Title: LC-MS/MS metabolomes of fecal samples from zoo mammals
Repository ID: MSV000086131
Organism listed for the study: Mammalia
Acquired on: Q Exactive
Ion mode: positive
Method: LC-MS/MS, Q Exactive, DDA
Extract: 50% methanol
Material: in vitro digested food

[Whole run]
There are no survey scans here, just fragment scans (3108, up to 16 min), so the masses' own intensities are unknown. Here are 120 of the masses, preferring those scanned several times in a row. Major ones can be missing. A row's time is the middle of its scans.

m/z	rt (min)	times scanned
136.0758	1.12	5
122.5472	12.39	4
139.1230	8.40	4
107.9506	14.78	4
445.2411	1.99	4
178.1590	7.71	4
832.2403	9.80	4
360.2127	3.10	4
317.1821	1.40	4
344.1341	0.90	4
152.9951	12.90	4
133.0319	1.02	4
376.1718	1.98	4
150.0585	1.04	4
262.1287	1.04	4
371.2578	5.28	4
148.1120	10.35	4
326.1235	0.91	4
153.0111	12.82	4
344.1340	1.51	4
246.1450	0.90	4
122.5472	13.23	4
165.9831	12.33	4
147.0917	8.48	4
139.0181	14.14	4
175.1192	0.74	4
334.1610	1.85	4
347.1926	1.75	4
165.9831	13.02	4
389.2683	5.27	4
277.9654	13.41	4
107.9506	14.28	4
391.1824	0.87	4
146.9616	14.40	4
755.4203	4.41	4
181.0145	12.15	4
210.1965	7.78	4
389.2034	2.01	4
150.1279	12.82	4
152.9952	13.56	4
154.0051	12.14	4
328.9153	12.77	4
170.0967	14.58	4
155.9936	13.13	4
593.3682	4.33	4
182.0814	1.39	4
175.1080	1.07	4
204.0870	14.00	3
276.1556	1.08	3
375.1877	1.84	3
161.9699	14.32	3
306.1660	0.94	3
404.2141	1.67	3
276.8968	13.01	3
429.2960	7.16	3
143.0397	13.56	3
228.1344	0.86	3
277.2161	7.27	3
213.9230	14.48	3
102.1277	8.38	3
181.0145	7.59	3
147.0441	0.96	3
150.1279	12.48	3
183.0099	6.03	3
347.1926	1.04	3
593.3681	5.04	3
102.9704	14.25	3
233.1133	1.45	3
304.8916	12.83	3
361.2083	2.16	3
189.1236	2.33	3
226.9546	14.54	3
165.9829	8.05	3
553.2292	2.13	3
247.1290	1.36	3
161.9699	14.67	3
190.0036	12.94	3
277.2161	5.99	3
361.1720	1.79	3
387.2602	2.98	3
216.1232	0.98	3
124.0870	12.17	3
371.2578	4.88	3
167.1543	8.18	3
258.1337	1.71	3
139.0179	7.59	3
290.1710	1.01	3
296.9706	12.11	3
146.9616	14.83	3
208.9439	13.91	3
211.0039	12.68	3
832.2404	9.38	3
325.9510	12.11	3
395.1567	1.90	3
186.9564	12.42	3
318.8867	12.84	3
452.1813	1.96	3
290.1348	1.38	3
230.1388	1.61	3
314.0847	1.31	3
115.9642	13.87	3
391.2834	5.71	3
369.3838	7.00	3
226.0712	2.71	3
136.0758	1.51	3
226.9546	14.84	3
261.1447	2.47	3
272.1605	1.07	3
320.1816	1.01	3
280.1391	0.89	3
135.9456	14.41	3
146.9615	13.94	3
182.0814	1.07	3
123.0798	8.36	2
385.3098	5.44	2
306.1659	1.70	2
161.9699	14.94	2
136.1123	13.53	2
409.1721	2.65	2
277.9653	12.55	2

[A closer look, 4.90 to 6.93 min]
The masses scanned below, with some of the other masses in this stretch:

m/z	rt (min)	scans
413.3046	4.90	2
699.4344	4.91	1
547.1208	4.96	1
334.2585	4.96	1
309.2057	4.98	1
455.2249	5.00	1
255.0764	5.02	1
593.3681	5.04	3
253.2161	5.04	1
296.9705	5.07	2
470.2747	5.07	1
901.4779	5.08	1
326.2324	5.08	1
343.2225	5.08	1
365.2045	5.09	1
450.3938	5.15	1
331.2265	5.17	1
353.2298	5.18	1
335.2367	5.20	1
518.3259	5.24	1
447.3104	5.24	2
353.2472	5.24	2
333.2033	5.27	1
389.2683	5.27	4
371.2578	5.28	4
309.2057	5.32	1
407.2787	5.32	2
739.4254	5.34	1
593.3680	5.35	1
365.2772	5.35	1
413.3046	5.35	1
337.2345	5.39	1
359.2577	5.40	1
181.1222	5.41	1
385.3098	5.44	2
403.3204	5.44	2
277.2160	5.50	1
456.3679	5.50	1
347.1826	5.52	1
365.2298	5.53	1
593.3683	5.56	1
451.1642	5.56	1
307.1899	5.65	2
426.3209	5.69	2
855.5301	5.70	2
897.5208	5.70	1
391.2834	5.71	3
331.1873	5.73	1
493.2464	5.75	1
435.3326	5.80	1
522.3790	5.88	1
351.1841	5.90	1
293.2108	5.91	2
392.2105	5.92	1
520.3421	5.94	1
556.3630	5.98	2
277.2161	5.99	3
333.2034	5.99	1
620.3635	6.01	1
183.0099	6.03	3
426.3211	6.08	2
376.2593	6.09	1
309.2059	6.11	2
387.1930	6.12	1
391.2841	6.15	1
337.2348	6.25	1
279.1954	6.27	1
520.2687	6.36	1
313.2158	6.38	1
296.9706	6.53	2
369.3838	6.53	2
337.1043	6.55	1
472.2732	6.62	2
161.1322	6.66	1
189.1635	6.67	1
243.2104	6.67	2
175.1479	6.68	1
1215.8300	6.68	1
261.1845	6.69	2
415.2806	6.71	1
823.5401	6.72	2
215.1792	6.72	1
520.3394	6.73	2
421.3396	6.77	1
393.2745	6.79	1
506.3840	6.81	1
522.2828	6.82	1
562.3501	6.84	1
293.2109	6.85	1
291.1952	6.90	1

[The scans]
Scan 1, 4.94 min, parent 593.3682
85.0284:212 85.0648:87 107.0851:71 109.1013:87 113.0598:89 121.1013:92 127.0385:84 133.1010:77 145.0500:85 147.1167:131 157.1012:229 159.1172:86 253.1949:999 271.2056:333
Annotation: C33H53O9+; most likely C33H52O9 as [M+H]+. No structure assigned. Likely class: Steroids and steroid derivatives.
Fragment ions:
271.2056 C19H27O+
253.1949 C19H25+
159.1172 C12H15+
157.1012 C12H13+
147.1167 C11H15+
145.0500 C6H9O4+
133.1010 C10H13+
127.0385 C6H7O3+
121.1013 C9H13+
113.0598 C6H9O2+
109.1013 C8H13+
107.0851 C8H11+
85.0648 C5H9O+
85.0284 C4H5O2+

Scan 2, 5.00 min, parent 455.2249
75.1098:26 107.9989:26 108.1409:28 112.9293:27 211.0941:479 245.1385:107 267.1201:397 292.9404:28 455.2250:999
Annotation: C21H36NaO9+; most likely C21H36O9 as [M+Na]+. No structure assigned. Likely class: Glycerolipids.
Fragment ions:
455.2250 C21H36NaO9+ precursor
267.1201 C12H20NaO5+
245.1385 C12H21O5+
211.0941 C9H16NaO4+

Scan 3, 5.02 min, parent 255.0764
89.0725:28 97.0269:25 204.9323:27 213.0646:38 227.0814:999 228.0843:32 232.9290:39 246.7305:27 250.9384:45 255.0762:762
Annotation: C14H11N2O3+; most likely C14H10N2O3 as [M+H]+. No structure assigned.
Fragment ions:
255.0762 C14H11N2O3+ precursor
227.0814 C13H11N2O2+ loss of CO
Chance of each structure for C14H10N2O3 [M+H]+:
9H-Pyrido(3,4-b)indole-3-carboxylic acid, 1-acetyl-, CC(=O)c1nc(C(=O)O)cc2c1[nH]c1ccccc12 21%
5-methyl-4-oxo-1H-1,10-phenanthroline-2-carboxylic acid, Cc1cc2cccnc2c2[nH]c(C(=O)O)cc(=O)c12 4%
something else 75%

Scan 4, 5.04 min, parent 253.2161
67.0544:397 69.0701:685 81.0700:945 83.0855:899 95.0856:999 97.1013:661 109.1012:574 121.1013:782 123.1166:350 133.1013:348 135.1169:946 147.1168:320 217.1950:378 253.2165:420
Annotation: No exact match. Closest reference: FA 18:2;O ([M+H]+ 297.2424), shifted by -44.0262 (-C2H4O). So [M+H]+ of C16H28O2. The link is tentative.
Fragment ions:
253.2165 C16H29O2+ precursor
217.1950 C16H25+ loss of 2 H2O
135.1169 C10H15+
133.1013 C10H13+
123.1166 C9H15+
121.1013 C9H13+
109.1012 C8H13+
97.1013 C7H13+
95.0856 C7H11+
83.0855 C6H11+
81.0700 C6H9+
69.0701 C5H9+
67.0544 C5H7+

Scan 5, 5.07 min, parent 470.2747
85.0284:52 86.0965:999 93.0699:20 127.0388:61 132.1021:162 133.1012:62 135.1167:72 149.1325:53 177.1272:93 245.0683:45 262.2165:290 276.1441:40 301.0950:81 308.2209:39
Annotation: Best ion formula, uncertain: C24H40NO8+.
Fragment ions:
276.1441 C12H22NO6+
262.2165 C17H28NO+
177.1272 C12H17O+
149.1325 C11H17+
135.1167 C10H15+
133.1012 C10H13+
132.1021 C6H14NO2+
127.0388 C6H7O3+
86.0965 C5H12N+
85.0284 C4H5O2+

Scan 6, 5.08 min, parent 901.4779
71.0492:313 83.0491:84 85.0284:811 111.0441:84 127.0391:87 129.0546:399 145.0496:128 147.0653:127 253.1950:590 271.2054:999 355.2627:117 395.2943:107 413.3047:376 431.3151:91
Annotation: [M+H]+ of C45H72O18; a weak lead is CC1OC(OC2C(OC3CCC4(C)C(=CCC5C4CCC4(C)C5CC5OC6(CCC(CO)CO6)C(C)C54)C3)OC(CO)C(OC3OC(CO)C(O)C(O)C3O)C2O)C(O)C(O)C1O or something close to it. Likely class: Steroids and steroid derivatives.
Fragment ions:
431.3151 C27H43O4+
413.3047 C27H41O3+
395.2943 C27H39O2+
355.2627 C24H35O2+
271.2054 C19H27O+
253.1950 C19H25+
147.0653 C6H11O4+
145.0496 C6H9O4+
129.0546 C6H9O3+
127.0391 C6H7O3+
111.0441 C6H7O2+
85.0284 C4H5O2+
83.0491 C5H7O+
71.0492 C4H7O+

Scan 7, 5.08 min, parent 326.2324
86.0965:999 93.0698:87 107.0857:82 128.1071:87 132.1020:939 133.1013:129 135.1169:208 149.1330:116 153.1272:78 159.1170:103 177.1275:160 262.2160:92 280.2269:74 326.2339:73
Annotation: Ion formula C18H32NO4+; adduct and structure open. Likely class: Carboxylic acids and derivatives.
Fragment ions:
326.2339 C18H32NO4+ precursor
280.2269 C17H30NO2+ loss of CH2O2
262.2160 C17H28NO+ loss of CH2O2 + H2O
177.1275 C12H17O+
159.1170 C12H15+
153.1272 C10H17O+
149.1330 C11H17+
135.1169 C10H15+
133.1013 C10H13+
132.1020 C6H14NO2+
128.1071 C7H14NO+
107.0857 C8H11+
93.0698 C7H9+
86.0965 C5H12N+
Chance of each structure for C18H31NO4 [M+H]+:
N-<9,10-dihydrojasmonoyl>-(S)-isoleucine, CCCCCC1C(=O)CCC1CC(=O)NC(C(=O)O)C(C)CC 21%
something else 79%

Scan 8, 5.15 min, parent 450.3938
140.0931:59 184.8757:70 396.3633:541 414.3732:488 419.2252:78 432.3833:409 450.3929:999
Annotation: C28H52NO3+; most likely C28H51NO3 as [M+H]+. No structure assigned.
Fragment ions:
450.3929 C28H52NO3+ precursor
432.3833 C28H50NO2+ loss of H2O
414.3732 C28H48NO+ loss of 2 H2O
396.3633 C28H46N+ loss of 3 H2O

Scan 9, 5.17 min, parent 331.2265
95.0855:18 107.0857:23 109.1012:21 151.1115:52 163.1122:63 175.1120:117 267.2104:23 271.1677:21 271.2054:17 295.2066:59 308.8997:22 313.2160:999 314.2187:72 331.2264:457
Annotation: C21H31O3+; most likely C21H30O3 as [M+H]+. No structure assigned.
Fragment ions:
331.2264 C21H31O3+ precursor
313.2160 C21H29O2+ loss of H2O
295.2066 C21H27O+ loss of 2 H2O
175.1120 C12H15O+
163.1122 C11H15O+
151.1115 C10H15O+
Chance of each structure for C21H30O3 [M+H]+:
3alpha-hydroxy-7-ene-6,20-dione, CC(=O)C1CCC2C3=CC(=O)C4CC(O)CCC4(C)C3CCC12C 13%
CC12CCC3C(C(=O)C=C4CCCCC43C)C1CC(CC(=O)O)C2 10%
CC1CC23CCC4(O2)C(=CCC2(C)C(C)CCC42)C=C3C(O)C1O 7%
CC(C)C1=C2CC=C3C(=O)CC4(O)CC(C)C(CC2(C)CC1O)C34 6%
7-Ketopregnenolone, CC(=O)C1CCC2C3C(=O)C=C4CC(O)CCC4(C)C3CCC12C 5%
something else 59%

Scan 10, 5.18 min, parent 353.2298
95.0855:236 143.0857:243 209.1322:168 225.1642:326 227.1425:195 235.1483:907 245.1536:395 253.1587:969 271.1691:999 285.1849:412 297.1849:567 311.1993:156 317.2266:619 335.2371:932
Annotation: Best ion formula, uncertain: C18H34NaO5+. This ion alone may not settle the call.

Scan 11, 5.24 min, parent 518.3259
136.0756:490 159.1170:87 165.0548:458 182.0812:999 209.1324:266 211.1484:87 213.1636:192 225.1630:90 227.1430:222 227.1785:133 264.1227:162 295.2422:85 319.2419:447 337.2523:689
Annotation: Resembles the [M+H-2H2O]+ spectrum of Tyr-DCA (CC(CCC(=O)NC(Cc1ccc(O)cc1)C(=O)O)C1CCC2C3CCC4CC(O)CCC4(C)C3CC(O)C12C, m/z 520.3421); the precursor differs by -H2. That gives C33H44NO4+. The formula is firmer than the structure.
Fragment ions:
337.2523 C24H33O+
319.2419 C24H31+
264.1227 C14H18NO4+
227.1785 C17H23+
227.1430 C16H19O+
225.1630 C17H21+
213.1636 C16H21+
211.1484 C16H19+
209.1324 C16H17+
182.0812 C9H12NO3+
165.0548 C9H9O3+
159.1170 C12H15+
136.0756 C8H10NO+

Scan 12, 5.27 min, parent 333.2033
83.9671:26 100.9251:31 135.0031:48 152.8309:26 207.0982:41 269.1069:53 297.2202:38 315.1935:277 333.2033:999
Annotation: Ion formula C18H30NaO4+; adduct and structure open. This ion alone may not settle the call.
Fragment ions:
333.2033 C18H30NaO4+ precursor
315.1935 C18H28NaO3+ loss of H2O
207.0982 C10H16NaO3+

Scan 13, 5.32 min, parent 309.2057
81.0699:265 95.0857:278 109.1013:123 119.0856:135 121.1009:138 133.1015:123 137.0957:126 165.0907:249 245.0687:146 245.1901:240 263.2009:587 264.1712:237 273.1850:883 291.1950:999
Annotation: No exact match. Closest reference: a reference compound, C=CC1(C)CC(O)C2(CCC3C(C)(C(=O)O)CCCC3(C)C2=O)C1 ([M+H]+ 335.2217), shifted by -26.0157 (-C2H2). That gives C18H28O4 ([M+H]+). Treat the relationship as a lead only.
Fragment ions:
291.1950 C18H27O3+ loss of H2O
273.1850 C18H25O2+ loss of 2 H2O
263.2009 C17H27O2+ loss of CH2O2
245.1901 C17H25O+ loss of CH2O2 + H2O
165.0907 C10H13O2+
137.0957 C9H13O+
133.1015 C10H13+
121.1009 C9H13+
119.0856 C9H11+
109.1013 C8H13+
95.0857 C7H11+
81.0699 C6H9+

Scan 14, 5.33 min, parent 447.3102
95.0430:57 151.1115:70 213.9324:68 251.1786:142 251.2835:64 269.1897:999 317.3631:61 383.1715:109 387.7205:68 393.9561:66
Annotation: Best ion formula, uncertain: C27H43O5+. Likely class: Steroids and steroid derivatives.
Fragment ions:
269.1897 C19H25O+
151.1115 C10H15O+
Chance of each structure for C27H42O5 [M+H]+:
Cepagenin, CC1COC2(CC1O)OC1CC3C4CC=C5CC(O)CC(O)C5(C)C4CCC3(C)C1C2C 11%
CC1C2C(CC3C4CC=C5CC(O)CC(O)C5(C)C4CCC32C)OC12CCC(C)(O)CO2 4%
something else 85%

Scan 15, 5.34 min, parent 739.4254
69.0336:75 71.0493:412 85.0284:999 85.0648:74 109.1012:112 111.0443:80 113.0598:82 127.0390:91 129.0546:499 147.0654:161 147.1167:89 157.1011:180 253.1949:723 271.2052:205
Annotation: [M+H]+ of C39H62O13; a weak lead is CC1OC(OC2C(OC3CCC4(C)C(=CCC5C4CCC4(C)C5CC5OC6(CCC(CO)CO6)C(C)C54)C3)OC(CO)C(O)C2O)C(O)C(O)C1O or something close to it. Likely class: Steroids and steroid derivatives.
Fragment ions:
271.2052 C19H27O+
253.1949 C19H25+
157.1011 C12H13+
147.1167 C11H15+
147.0654 C6H11O4+
129.0546 C6H9O3+
127.0390 C6H7O3+
113.0598 C6H9O2+
111.0443 C6H7O2+
109.1012 C8H13+
85.0648 C5H9O+
85.0284 C4H5O2+
71.0493 C4H7O+
69.0336 C4H5O+

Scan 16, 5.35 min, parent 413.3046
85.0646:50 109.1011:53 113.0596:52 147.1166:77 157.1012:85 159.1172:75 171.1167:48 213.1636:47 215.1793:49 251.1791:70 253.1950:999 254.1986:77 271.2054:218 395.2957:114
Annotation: Ion formula C27H41O3+; adduct and structure open. Likely class: Steroids and steroid derivatives.
Fragment ions:
395.2957 C27H39O2+ loss of H2O
271.2054 C19H27O+
253.1950 C19H25+
251.1791 C19H23+
215.1793 C16H23+
213.1636 C16H21+
171.1167 C13H15+
159.1172 C12H15+
157.1012 C12H13+
147.1166 C11H15+
113.0596 C6H9O2+
109.1011 C8H13+
85.0646 C5H9O+

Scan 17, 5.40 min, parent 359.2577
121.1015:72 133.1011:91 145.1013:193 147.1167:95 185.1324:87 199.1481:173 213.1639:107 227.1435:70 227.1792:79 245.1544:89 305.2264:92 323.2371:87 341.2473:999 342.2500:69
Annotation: Likely Norcholic acid, CC(CC(=O)O)C1CCC2C3C(O)CC4CC(O)CCC4(C)C3CC(O)C12C (C23H38O5, [M+H-2H2O]+). Likely class: Steroids and steroid derivatives.
Fragment ions:
341.2473 C23H33O2+ loss of H2O
323.2371 C23H31O+ loss of 2 H2O
305.2264 C23H29+ loss of 3 H2O
245.1544 C16H21O2+
227.1792 C17H23+
227.1435 C16H19O+
213.1639 C16H21+
199.1481 C15H19+
185.1324 C14H17+
147.1167 C11H15+
145.1013 C11H13+
133.1011 C10H13+
121.1015 C9H13+
Chance of each structure for C23H38O5 [M+H-2H2O]+:
Norcholic acid, CC(CC(=O)O)C1CCC2C3C(O)CC4CC(O)CCC4(C)C3CC(O)C12C 74%
Noravicholic acid, CC(CC(=O)O)C1C(O)CC2C3C(O)CC4CC(O)CCC4(C)C3CCC21C 5%
something else 21%

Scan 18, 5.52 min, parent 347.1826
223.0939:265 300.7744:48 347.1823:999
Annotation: Best ion formula, uncertain: C18H28NaO5+. A better scan would help confirm this.
Fragment ions:
347.1823 C18H28NaO5+ precursor
223.0939 C10H16NaO4+

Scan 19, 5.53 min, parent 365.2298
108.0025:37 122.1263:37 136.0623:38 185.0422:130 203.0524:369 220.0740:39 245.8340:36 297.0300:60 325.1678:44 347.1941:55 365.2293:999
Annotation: Ion formula C19H34NaO5+; adduct and structure open. This ion alone may not settle the call.

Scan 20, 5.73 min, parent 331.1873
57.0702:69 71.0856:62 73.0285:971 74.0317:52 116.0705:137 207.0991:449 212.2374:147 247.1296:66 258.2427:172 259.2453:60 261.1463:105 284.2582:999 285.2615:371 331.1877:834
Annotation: By mass alone: 116.0705 C5H10NO2+, 73.0285 C3H5O2+, 71.0856 C5H11+, 57.0702 C4H9+.

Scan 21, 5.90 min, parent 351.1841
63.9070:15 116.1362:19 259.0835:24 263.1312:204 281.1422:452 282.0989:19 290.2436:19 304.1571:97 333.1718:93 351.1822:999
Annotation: Candidate ion formulas, none certain: C19H28ClN2O2+, score 0.08.

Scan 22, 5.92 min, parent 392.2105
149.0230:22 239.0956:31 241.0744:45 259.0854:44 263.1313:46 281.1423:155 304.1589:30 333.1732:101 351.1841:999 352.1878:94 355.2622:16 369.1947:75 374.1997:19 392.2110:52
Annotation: Candidate ion formulas, none certain: C18H34NO6S+, score 0.28.

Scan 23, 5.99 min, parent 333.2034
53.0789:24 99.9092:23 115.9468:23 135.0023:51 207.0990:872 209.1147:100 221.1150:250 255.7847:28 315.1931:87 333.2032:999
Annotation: Best ion formula, uncertain: C18H30NaO4+.
Fragment ions:
333.2032 C18H30NaO4+ precursor
315.1931 C18H28NaO3+ loss of H2O
221.1150 C11H18NaO3+
209.1147 C10H18NaO3+
207.0990 C10H16NaO3+

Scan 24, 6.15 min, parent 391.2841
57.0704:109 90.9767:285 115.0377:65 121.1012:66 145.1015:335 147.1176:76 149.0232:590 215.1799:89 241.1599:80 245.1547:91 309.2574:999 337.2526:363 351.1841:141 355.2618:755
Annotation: [M+H]+ of C24H38O4; best candidate, uncertain: 12-Ketolithocholic acid, CC(CCC(=O)O)C1CCC2C3CCC4CC(O)CCC4(C)C3CC(=O)C12C.
Fragment ions:
337.2526 C24H33O+ loss of 3 H2O
309.2574 C23H33+
215.1799 C16H23+
149.0232 C8H5O3+
147.1176 C11H15+
145.1015 C11H13+
121.1012 C9H13+
57.0704 C4H9+
Chance of each structure for C24H38O4 [M+H]+:
12-Ketolithocholic acid, CC(CCC(=O)O)C1CCC2C3CCC4CC(O)CCC4(C)C3CC(=O)C12C 67%
7beta-Hydroxy-12-oxo-5beta-cholan-24-oic Acid, CC(CCC(=O)O)C1CCC2C3C(O)CC4CCCCC4(C)C3CC(=O)C12C 10%
something else 23%

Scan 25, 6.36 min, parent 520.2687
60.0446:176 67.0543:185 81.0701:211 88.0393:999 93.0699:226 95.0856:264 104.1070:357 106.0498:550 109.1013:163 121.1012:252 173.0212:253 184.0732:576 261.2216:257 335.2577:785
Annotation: Likely the lipid LPS 18:3 (C24H42NO9P, [M+H]+).
Fragment ions:
335.2577 C21H35O3+
261.2216 C18H29O+
184.0732 C5H15NO4P+
173.0212 C3H10O6P+
121.1012 C9H13+
109.1013 C8H13+
106.0498 C3H8NO3+
104.1070 C5H14NO+
95.0856 C7H11+
93.0699 C7H9+
88.0393 C3H6NO2+
81.0701 C6H9+
67.0543 C5H7+
60.0446 C2H6NO+

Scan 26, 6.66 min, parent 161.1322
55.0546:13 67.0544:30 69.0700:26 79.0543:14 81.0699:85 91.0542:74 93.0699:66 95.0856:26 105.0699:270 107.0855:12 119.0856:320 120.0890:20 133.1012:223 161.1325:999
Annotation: Ion formula C12H17+; adduct and structure open.
Fragment ions:
161.1325 C12H17+ precursor
133.1012 C10H13+ loss of C2H4
119.0856 C9H11+ loss of C3H6
105.0699 C8H9+ loss of C4H8
95.0856 C7H11+ loss of C5H6
93.0699 C7H9+ loss of C5H8
91.0542 C7H7+ loss of C5H10
81.0699 C6H9+ loss of C6H8
79.0543 C6H7+ loss of C6H10
69.0700 C5H9+ loss of C7H8
67.0544 C5H7+ loss of C7H10
55.0546 C4H7+

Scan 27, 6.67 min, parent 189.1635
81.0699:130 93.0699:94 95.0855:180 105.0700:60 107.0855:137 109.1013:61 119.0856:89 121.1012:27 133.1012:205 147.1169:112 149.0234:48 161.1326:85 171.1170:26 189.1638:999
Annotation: Ion formula C14H21+; adduct and structure open.
Fragment ions:
189.1638 C14H21+ precursor
161.1326 C12H17+ loss of C2H4
147.1169 C11H15+ loss of C3H6
133.1012 C10H13+ loss of C4H8
121.1012 C9H13+ loss of C5H8
119.0856 C9H11+ loss of C5H10
109.1013 C8H13+ loss of C6H8
107.0855 C8H11+ loss of C6H10
105.0700 C8H9+ loss of C6H12
95.0855 C7H11+ loss of C7H10
93.0699 C7H9+ loss of C7H12
81.0699 C6H9+

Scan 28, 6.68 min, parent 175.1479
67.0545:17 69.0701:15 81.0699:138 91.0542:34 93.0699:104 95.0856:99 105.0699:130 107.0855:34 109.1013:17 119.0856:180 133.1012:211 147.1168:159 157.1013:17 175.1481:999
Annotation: Ion formula C13H19+; adduct and structure open.
Fragment ions:
175.1481 C13H19+ precursor
147.1168 C11H15+ loss of C2H4
133.1012 C10H13+ loss of C3H6
119.0856 C9H11+ loss of C4H8
109.1013 C8H13+ loss of C5H6
107.0855 C8H11+ loss of C5H8
105.0699 C8H9+ loss of C5H10
95.0856 C7H11+ loss of C6H8
93.0699 C7H9+ loss of C6H10
91.0542 C7H7+ loss of C6H12
81.0699 C6H9+ loss of C7H10
69.0701 C5H9+
67.0545 C5H7+

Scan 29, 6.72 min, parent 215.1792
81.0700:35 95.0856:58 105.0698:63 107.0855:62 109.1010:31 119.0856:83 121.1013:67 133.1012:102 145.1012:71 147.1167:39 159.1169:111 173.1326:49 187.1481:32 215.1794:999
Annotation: Ion formula C16H23+; adduct and structure open.
Fragment ions:
215.1794 C16H23+ precursor
187.1481 C14H19+ loss of C2H4
173.1326 C13H17+ loss of C3H6
159.1169 C12H15+ loss of C4H8
147.1167 C11H15+ loss of C5H8
145.1012 C11H13+ loss of C5H10
133.1012 C10H13+ loss of C6H10
121.1013 C9H13+ loss of C7H10
119.0856 C9H11+ loss of C7H12
109.1010 C8H13+
107.0855 C8H11+
105.0698 C8H9+
95.0856 C7H11+
81.0700 C6H9+

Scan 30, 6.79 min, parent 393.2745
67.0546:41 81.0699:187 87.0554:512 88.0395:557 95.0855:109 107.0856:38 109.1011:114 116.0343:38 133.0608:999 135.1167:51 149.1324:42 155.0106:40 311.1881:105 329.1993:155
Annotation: C22H37N2O4+; most likely C22H36N2O4 as [M+H]+. No structure assigned. Likely class: Carboxylic acids and derivatives.
Fragment ions:
329.1993 C20H27NO3+•
311.1881 C20H25NO2+•
149.1324 C11H17+
135.1167 C10H15+
133.0608 C4H9N2O3+
109.1011 C8H13+
95.0855 C7H11+
88.0395 C3H6NO2+
87.0554 C3H7N2O+
81.0699 C6H9+
67.0546 C5H7+

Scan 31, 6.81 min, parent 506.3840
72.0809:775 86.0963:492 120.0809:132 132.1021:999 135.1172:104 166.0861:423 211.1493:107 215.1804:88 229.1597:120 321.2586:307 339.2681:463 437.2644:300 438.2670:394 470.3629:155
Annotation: Ion formula C30H52NO5+; adduct and structure open. Likely class: Steroids and steroid derivatives.
Fragment ions:
470.3629 C30H48NO3+ loss of 2 H2O
229.1597 C16H21O+
215.1804 C16H23+
166.0861 C9H12NO2+
135.1172 C10H15+
132.1021 C6H14NO2+
120.0809 C8H10N+
86.0963 C5H12N+
72.0809 C4H10N+
Chance of each structure for C30H51NO5 [M+H]+:
leucinodeoxycholic acid, CC(C)CC(NC(=O)CCC(C)C1CCC2C3CCC4CC(O)CCC4(C)C3CC(O)C12C)C(=O)O 14%
CC(C)CC(NC(=O)CCC(C)C1CCC2C3CC(O)C4CC(O)CCC4(C)C3CCC12C)C(=O)O (in silico) 5%
COC(=O)C(NC(=O)CCC(C)C1CCC2C3C(O)CC4CC(O)CCC4(C)C3CCC12C)C(C)C 4%
Ile-CDCA, CCC(C)C(NC(=O)CCC(C)C1CCC2C3C(O)CC4CC(O)CCC4(C)C3CCC12C)C(=O)O 4%
something else 73%

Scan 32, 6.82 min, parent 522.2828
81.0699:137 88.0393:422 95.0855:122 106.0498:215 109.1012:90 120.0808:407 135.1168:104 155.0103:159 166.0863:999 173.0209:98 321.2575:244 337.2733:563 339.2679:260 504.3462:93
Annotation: Likely the lipid LPS 18:2 (C24H44NO9P, [M+H]+).
Fragment ions:
337.2733 C21H37O3+
173.0209 C3H10O6P+
166.0863 C9H12NO2+
155.0103 C3H8O5P+
135.1168 C10H15+
120.0808 C8H10N+
109.1012 C8H13+
106.0498 C3H8NO3+
95.0855 C7H11+
88.0393 C3H6NO2+
81.0699 C6H9+

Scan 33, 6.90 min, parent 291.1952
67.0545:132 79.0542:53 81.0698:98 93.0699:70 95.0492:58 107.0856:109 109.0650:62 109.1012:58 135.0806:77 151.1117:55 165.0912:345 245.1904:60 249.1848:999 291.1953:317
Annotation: Ion formula C18H27O3+; adduct and structure open.
Fragment ions:
291.1953 C18H27O3+ precursor
249.1848 C16H25O2+ loss of C2H2O
245.1904 C17H25O+ loss of CH2O2
165.0912 C10H13O2+
151.1117 C10H15O+
135.0806 C9H11O+
109.1012 C8H13+
109.0650 C7H9O+
107.0856 C8H11+
95.0492 C6H7O+
93.0699 C7H9+
81.0698 C6H9+
79.0542 C6H7+
67.0545 C5H7+

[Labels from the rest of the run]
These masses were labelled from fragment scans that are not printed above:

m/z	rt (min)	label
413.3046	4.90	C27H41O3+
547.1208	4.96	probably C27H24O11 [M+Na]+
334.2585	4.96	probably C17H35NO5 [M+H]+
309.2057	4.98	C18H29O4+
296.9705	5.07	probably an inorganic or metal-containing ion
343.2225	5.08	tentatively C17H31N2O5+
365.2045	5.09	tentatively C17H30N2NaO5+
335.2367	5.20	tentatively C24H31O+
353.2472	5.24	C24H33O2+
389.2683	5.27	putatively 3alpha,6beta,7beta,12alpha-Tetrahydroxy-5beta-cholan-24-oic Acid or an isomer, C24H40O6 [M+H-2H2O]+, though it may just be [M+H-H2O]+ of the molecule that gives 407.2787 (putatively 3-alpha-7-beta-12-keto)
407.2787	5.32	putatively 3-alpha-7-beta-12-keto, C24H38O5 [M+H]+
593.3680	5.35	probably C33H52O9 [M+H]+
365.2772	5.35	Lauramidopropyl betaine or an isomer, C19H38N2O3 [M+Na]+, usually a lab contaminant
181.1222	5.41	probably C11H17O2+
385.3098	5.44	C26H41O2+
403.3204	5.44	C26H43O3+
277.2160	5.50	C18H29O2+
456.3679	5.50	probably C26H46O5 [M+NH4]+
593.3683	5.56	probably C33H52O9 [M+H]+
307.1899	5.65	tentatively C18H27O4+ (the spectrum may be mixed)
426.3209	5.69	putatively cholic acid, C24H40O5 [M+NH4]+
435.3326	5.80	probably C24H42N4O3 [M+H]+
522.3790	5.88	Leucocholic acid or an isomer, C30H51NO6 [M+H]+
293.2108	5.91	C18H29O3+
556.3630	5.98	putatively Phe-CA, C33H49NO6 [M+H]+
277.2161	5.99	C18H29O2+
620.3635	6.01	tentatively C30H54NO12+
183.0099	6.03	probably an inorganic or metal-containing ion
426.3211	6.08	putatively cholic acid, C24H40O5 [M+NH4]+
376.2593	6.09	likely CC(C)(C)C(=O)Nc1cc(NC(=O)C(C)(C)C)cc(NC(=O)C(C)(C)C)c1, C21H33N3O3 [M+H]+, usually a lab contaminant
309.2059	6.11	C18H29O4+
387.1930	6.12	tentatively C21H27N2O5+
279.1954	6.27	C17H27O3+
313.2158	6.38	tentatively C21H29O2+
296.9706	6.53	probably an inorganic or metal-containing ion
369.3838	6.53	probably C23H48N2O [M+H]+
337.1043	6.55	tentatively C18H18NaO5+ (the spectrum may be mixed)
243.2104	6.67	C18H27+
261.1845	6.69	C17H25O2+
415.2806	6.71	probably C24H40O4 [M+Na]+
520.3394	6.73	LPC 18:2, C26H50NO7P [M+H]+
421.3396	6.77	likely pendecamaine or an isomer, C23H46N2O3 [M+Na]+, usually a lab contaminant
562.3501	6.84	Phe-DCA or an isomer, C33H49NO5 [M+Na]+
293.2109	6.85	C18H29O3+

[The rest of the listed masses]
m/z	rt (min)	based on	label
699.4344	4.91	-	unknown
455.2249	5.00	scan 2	probably C21H36O9 [M+Na]+
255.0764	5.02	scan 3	probably C14H10N2O3 [M+H]+
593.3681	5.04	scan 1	probably C33H52O9 [M+H]+
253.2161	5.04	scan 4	probably C16H28O2 [M+H]+
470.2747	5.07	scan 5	tentatively C24H40NO8+
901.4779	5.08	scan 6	tentatively CC1OC(OC2C(OC3CCC4(C)C(=CCC5C4CCC4(C)C5CC5OC6(CCC(CO)CO6)C(C)C54)C3)OC(CO)C(OC3OC(CO)C(O)C(O)C3O)C2O)C(O)C(O)C1O or an isomer, C45H72O18 [M+H]+
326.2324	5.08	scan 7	C18H32NO4+
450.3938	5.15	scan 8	probably C28H51NO3 [M+H]+
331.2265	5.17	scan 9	probably C21H30O3 [M+H]+
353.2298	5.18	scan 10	tentatively C18H34NaO5+
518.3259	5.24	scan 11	C33H44NO4+
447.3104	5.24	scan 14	tentatively C27H43O5+
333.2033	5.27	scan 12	probably C18H30NaO4+
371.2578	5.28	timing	probably [M+H-2H2O]+ of the molecule that gives 407.2787 (putatively 3-alpha-7-beta-12-keto)
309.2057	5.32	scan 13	probably C18H28O4 [M+H]+
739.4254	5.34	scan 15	tentatively CC1OC(OC2C(OC3CCC4(C)C(=CCC5C4CCC4(C)C5CC5OC6(CCC(CO)CO6)C(C)C54)C3)OC(CO)C(O)C2O)C(O)C(O)C1O or an isomer, C39H62O13 [M+H]+
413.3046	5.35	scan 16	C27H41O3+
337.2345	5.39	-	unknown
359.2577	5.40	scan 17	likely Norcholic acid, C23H38O5 [M+H-2H2O]+
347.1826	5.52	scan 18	tentatively C18H28NaO5+
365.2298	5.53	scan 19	probably C19H34NaO5+
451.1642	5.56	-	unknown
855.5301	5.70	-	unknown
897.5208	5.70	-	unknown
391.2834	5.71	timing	probably [M+H-H2O]+ of the molecule that gives 426.3209 (putatively cholic acid)
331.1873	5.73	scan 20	unknown
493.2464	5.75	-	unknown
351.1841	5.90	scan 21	unknown
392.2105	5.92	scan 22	unknown
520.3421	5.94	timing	probably [M+H-2H2O]+ of the molecule that gives 556.3630 (putatively Phe-CA)
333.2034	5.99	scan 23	tentatively C18H30NaO4+
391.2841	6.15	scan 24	tentatively 12-Ketolithocholic acid, C24H38O4 [M+H]+
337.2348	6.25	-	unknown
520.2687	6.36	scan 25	likely LPS 18:3, C24H42NO9P [M+H]+
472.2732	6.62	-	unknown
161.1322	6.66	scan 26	C12H17+
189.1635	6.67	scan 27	C14H21+
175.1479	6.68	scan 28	C13H19+
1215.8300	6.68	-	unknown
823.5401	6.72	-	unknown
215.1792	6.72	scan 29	C16H23+
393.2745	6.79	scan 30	probably C22H36N2O4 [M+H]+
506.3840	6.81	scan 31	C30H52NO5+
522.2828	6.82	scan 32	likely LPS 18:2, C24H44NO9P [M+H]+
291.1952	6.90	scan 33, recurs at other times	C18H27O3+ (perhaps background, or a peak's tail)

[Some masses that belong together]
- At 5.32 min, 2 masses probably come from one molecule, putatively 3-alpha-7-beta-12-keto (C24H38O5): 407.2787 [M+H]+ and 371.2578 [M+H-2H2O]+.
- At 5.69 min, 2 masses probably come from one molecule, putatively cholic acid (C24H40O5): 426.3209 [M+NH4]+ and 391.2834 [M+H-H2O]+.
- At 5.98 min, 2 masses probably come from one molecule, putatively Phe-CA (C33H49NO6): 556.3630 [M+H]+ and 520.3421 [M+H-2H2O]+.